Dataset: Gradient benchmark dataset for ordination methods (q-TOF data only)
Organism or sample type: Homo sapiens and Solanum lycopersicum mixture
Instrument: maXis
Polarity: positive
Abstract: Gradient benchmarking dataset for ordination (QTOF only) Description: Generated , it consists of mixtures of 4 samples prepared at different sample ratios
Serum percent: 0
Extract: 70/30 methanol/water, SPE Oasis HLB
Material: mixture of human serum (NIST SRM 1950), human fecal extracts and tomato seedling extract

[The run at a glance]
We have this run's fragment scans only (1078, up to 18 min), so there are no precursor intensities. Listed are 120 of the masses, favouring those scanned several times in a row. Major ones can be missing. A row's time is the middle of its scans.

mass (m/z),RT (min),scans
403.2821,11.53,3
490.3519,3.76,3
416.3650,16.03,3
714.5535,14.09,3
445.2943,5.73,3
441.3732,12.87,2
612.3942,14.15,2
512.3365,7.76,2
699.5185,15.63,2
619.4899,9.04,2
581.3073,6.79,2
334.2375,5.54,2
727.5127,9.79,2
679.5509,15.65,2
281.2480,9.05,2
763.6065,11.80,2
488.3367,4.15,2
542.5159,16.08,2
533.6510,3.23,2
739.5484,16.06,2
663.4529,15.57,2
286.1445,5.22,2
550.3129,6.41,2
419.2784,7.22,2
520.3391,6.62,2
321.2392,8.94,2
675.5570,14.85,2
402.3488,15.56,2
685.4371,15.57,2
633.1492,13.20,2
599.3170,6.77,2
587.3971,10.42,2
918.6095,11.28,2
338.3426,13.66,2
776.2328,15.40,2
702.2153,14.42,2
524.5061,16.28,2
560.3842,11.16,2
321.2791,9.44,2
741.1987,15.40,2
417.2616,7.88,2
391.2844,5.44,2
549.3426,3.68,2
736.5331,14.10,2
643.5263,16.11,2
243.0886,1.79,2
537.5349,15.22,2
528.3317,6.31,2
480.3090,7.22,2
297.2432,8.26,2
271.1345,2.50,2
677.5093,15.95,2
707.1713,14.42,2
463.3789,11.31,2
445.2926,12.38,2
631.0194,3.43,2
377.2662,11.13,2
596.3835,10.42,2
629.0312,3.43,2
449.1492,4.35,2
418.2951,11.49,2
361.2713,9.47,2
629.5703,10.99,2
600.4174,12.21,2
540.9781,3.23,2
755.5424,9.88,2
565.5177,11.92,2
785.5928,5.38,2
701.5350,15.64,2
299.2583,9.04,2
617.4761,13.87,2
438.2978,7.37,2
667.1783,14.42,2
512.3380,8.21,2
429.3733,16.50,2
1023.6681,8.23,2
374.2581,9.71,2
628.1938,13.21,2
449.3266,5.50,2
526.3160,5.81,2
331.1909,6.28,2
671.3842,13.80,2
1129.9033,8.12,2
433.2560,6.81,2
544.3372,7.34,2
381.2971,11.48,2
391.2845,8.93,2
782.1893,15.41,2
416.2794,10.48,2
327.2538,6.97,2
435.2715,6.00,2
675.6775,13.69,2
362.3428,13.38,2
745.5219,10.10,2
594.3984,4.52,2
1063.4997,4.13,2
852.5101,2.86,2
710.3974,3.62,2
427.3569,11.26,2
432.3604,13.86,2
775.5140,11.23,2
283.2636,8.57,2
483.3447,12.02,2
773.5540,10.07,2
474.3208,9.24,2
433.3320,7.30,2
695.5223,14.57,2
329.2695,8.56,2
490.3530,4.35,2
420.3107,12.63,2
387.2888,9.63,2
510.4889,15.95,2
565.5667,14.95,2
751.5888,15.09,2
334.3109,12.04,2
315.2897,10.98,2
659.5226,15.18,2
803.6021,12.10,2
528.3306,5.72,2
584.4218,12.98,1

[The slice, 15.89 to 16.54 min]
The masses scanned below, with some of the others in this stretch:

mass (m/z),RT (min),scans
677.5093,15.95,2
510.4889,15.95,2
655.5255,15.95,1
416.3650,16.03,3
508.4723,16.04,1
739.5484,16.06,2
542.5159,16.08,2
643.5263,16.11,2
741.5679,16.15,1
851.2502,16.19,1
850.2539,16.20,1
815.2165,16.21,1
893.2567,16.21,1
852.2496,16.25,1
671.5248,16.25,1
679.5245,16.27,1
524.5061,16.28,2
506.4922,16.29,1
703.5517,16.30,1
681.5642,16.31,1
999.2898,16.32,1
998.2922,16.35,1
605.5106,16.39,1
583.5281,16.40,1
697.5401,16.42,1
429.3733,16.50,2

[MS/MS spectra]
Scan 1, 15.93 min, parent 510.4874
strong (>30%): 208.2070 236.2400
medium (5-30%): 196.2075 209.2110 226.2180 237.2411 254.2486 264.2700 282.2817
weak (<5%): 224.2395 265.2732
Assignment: Likely the lipid Cer 32:1;O2 (C32H63NO3, [M+H]+).
Annotated peaks: 196.2075 C13H26N+; 208.2070 C14H26N+; 224.2395 C15H30N+; 226.2180 C14H28NO+; 236.2400 C16H30N+; 254.2486 C16H32NO+; 264.2700 C18H34N+; 282.2817 C18H36NO+

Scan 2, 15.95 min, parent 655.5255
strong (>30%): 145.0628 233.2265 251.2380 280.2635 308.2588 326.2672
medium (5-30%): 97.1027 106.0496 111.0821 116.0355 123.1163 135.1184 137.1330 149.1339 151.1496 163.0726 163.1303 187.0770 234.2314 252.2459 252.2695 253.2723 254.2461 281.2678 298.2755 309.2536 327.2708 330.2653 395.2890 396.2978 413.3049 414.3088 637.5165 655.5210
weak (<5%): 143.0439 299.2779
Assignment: [M+H]+ of C37H70N2O7; a weak lead is CC(C)CCCCCCCCCCCC(=O)OC(CCCCCCCCCCCC(C)C)CC(=O)NCC(=O)NC(CO)C(=O)O or something close to it. Likely class: Carboxylic acids and derivatives.
Annotated peaks: 97.1027 C7H13+; 106.0496 C3H8NO3+; 111.0821 C7H11O+; 116.0355 C4H6NO3+; 135.1184 C10H15+; 137.1330 C10H17+; 149.1339 C11H17+; 151.1496 C11H19+; 163.0726 C5H11N2O4+; 187.0770 C12H11O2+; 233.2265 C17H29+; 251.2380 C17H31O+; 252.2695 C17H34N+; 280.2635 C18H34NO+; 298.2755 C18H36NO2+; 308.2588 C19H34NO2+; 309.2536 C18H33N2O2+; 330.2653 C18H36NO4+; 396.2978 C19H42NO7+; 413.3049 C22H41N2O5+; 637.5165 C37H69N2O6+
Possible structures for C37H70N2O7 [M+H]+ (probability): CC(C)CCCCCCCCCCCC(=O)OC(CCCCCCCCCCCC(C)C)CC(=O)NCC(=O)NC(CO)C(=O)O, p=0.37; NAGlySer 15:0/17:0, CCCCCCCCCCCCCCC(=O)OC(CCCCCCCC)CCCCCCCC(=O)NCC(=O)NC(CO)C(=O)O, p=0.05; something else, p=0.58

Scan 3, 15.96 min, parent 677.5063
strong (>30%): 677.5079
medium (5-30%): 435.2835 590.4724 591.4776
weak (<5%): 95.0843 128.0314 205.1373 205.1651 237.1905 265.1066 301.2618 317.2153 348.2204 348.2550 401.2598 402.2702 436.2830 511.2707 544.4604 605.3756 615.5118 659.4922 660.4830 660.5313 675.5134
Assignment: Elutes with scan 2, and together they fit one molecule, C37H70N2O7, as [M+H]+ there and [M+Na]+ here. The ion is then C37H70N2NaO7+.
Annotated peaks: 265.1066 C12H18NaO5+; 301.2618 C18H34N2Na+; 348.2204 C20H30NO4+; 435.2835 C22H40N2NaO5+; 544.4604 C31H62NO6+; 590.4724 C35H62N2O5+•; 615.5118 C36H68N2NaO4+; 660.4830 C37H67NNaO7+; 677.5079 C37H70N2NaO7+ precursor
Possible structures for C37H70N2O7 [M+Na]+ (probability): CC(C)CCCCCCCCCCCC(=O)OC(CCCCCCCCCCCC(C)C)CC(=O)NCC(=O)NC(CO)C(=O)O, p=0.39; NAGlySer 15:0/17:0, CCCCCCCCCCCCCCC(=O)OC(CCCCCCCC)CCCCCCCC(=O)NCC(=O)NC(CO)C(=O)O, p=0.06; CCCC(C)CCCCCCCCCC(CC(=O)NCC(=O)NC(CO)C(=O)O)OC(=O)CCCCCCCCCCCC(C)C, p=0.04; something else, p=0.51

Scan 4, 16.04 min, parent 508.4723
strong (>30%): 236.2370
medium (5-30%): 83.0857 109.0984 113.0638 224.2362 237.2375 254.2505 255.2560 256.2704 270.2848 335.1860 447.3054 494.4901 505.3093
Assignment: The ion is C32H62NO3+. This scan alone may not settle the call.

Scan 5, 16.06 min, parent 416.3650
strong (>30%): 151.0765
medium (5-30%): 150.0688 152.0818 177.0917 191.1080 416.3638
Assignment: Ranked ion formulas (unconfirmed): C24H51NO2P+, score 0.41. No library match.

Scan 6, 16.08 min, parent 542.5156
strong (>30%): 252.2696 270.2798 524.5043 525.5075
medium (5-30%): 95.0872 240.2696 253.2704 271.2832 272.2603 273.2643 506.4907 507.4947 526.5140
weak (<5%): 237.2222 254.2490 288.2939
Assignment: C33H68NO4+; most likely C33H67NO4 as [M+H]+. No structure assigned. Likely class: Sphingolipids.
Annotated peaks: 95.0872 C7H11+; 237.2222 C16H29O+; 240.2696 C16H34N+; 252.2696 C17H34N+; 254.2490 C16H32NO+; 270.2798 C17H36NO+; 272.2603 C16H34NO2+; 524.5043 C33H66NO3+

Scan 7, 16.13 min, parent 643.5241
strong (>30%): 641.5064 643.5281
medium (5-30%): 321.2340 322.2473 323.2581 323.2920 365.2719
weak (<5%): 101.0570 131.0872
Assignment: Ion formula probably C39H72NaO5+. This scan alone may not settle the call.

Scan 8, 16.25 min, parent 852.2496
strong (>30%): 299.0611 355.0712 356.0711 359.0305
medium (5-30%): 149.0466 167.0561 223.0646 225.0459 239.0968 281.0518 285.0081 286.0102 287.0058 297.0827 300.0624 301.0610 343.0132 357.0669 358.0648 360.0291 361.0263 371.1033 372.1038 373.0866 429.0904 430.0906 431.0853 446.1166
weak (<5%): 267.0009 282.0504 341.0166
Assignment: Reads as siloxane background ion.

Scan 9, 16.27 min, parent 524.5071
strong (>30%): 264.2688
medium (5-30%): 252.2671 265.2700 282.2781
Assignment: Level 3: Cer 18:1;O2/15:0 | C33H65NO3 | [M+H]+. Double-bond positions are not determined.
Annotated peaks: 264.2688 C18H34N+

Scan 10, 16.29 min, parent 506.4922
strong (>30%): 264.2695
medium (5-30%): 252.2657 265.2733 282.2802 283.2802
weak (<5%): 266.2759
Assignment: [M+H-H2O]+ of Cer 18:1;O2/15:0, C33H65NO3 (rule-based lipid annotation).
Annotated peaks: 264.2695 C18H34N+; 282.2802 C18H36NO+

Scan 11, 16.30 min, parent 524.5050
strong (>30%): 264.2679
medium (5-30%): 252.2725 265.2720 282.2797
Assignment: Level 3: Cer 18:1;O2/15:0 | C33H65NO3 | [M+H]+. Double-bond positions are not determined.
Annotated peaks: 282.2797 C18H36NO+

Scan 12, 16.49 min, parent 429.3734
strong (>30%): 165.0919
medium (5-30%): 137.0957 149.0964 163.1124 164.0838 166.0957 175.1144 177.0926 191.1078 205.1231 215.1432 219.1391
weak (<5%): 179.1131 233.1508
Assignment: The ion is C29H49O2+.
Annotated peaks: 149.0964 C10H13O+; 163.1124 C11H15O+; 165.0919 C10H13O2+; 177.0926 C11H13O2+; 191.1078 C12H15O2+; 205.1231 C13H17O2+; 215.1432 C15H19O+; 219.1391 C14H19O2+
Possible structures (probability): Cc1c(C)c2c(c(C)c1O)C=CC(C)(CCCC(C)CCCC(C)CCCC(C)C)O2 as [M+H]+, p=0.12; Tocopherylquinone, CC1=C(C)C(=O)C(CCC(C)(O)CCCC(C)CCCC(C)CCCC(C)C)=C(C)C1=O as [M+H-H2O]+, p=0.09; Cc1c(C)c2c(c(C)c1O)CCC(C)(CCCC(C)CCCC(C)CCCC(C)(C)O)O2 as [M+H-H2O]+, p=0.04; 13-hydroxy-alpha-tocopherol, Cc1c(C)c2c(c(C)c1O)CCC(C)(CCCC(C)CCCC(C)CCCC(C)CO)O2 as [M+H-H2O]+, p=0.03; something else, p=0.72

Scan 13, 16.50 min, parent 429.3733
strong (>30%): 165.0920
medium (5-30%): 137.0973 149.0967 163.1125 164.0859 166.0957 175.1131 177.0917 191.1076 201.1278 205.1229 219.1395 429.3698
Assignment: The ion is C29H49O2+. Likely class: Prenol lipids.
Annotated peaks: 137.0973 C9H13O+; 149.0967 C10H13O+; 163.1125 C11H15O+; 165.0920 C10H13O2+; 175.1131 C12H15O+; 177.0917 C11H13O2+; 191.1076 C12H15O2+; 201.1278 C14H17O+; 205.1229 C13H17O2+; 219.1395 C14H19O2+
Possible structures (probability): Cc1c(C)c2c(c(C)c1O)C=CC(C)(CCCC(C)CCCC(C)CCCC(C)C)O2 as [M+H]+, p=0.12; Tocopherylquinone, CC1=C(C)C(=O)C(CCC(C)(O)CCCC(C)CCCC(C)CCCC(C)C)=C(C)C1=O as [M+H-H2O]+, p=0.09; Cc1c(C)c2c(c(C)c1O)CCC(C)(CCCC(C)CCCC(C)CCCC(C)(C)O)O2 as [M+H-H2O]+, p=0.04; 13-hydroxy-alpha-tocopherol, Cc1c(C)c2c(c(C)c1O)CCC(C)(CCCC(C)CCCC(C)CCCC(C)CO)O2 as [M+H-H2O]+, p=0.03; something else, p=0.72

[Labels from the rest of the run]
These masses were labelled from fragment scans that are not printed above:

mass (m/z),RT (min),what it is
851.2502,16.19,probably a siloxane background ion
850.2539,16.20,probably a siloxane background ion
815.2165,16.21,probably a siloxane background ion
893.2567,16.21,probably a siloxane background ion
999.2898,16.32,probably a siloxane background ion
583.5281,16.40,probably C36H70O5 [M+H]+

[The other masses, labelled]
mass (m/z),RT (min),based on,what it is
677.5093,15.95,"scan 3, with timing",probably [M+Na]+ of the molecule that gives 655.5255 (C37H70N2O7)
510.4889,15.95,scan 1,"likely Cer 32:1;O2, C32H63NO3 [M+H]+"
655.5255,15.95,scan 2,"tentatively CC(C)CCCCCCCCCCCC(=O)OC(CCCCCCCCCCCC(C)C)CC(=O)NCC(=O)NC(CO)C(=O)O or an isomer, C37H70N2O7 [M+H]+"
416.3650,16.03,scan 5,unlabelled
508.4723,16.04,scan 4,probably C32H62NO3+
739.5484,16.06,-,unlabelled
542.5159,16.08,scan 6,probably C33H67NO4 [M+H]+
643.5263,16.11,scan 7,tentatively C39H72NaO5+
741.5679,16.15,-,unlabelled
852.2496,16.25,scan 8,probably a siloxane background ion
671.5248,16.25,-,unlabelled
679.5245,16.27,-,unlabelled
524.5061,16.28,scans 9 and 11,"Cer 18:1;O2/15:0, C33H65NO3 [M+H]+"
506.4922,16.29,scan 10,"Cer 18:1;O2/15:0, C33H65NO3 [M+H-H2O]+"
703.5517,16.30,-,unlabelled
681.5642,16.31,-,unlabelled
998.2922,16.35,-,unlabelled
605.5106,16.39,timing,probably [M+Na]+ of the molecule that gives 583.5281 (C36H70O5)
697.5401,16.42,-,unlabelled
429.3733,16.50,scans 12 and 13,C29H49O2+

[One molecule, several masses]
- At 15.95 min, 2 masses probably come from one molecule, tentatively CC(C)CCCCCCCCCCCC(=O)OC(CCCCCCCCCCCC(C)C)CC(=O)NCC(=O)NC(CO)C(=O)O or an isomer (C37H70N2O7): 655.5255 [M+H]+ and 677.5093 [M+Na]+.
- At 16.40 min, 2 masses probably come from one molecule, C36H70O5: 583.5281 [M+H]+ and 605.5106 [M+Na]+.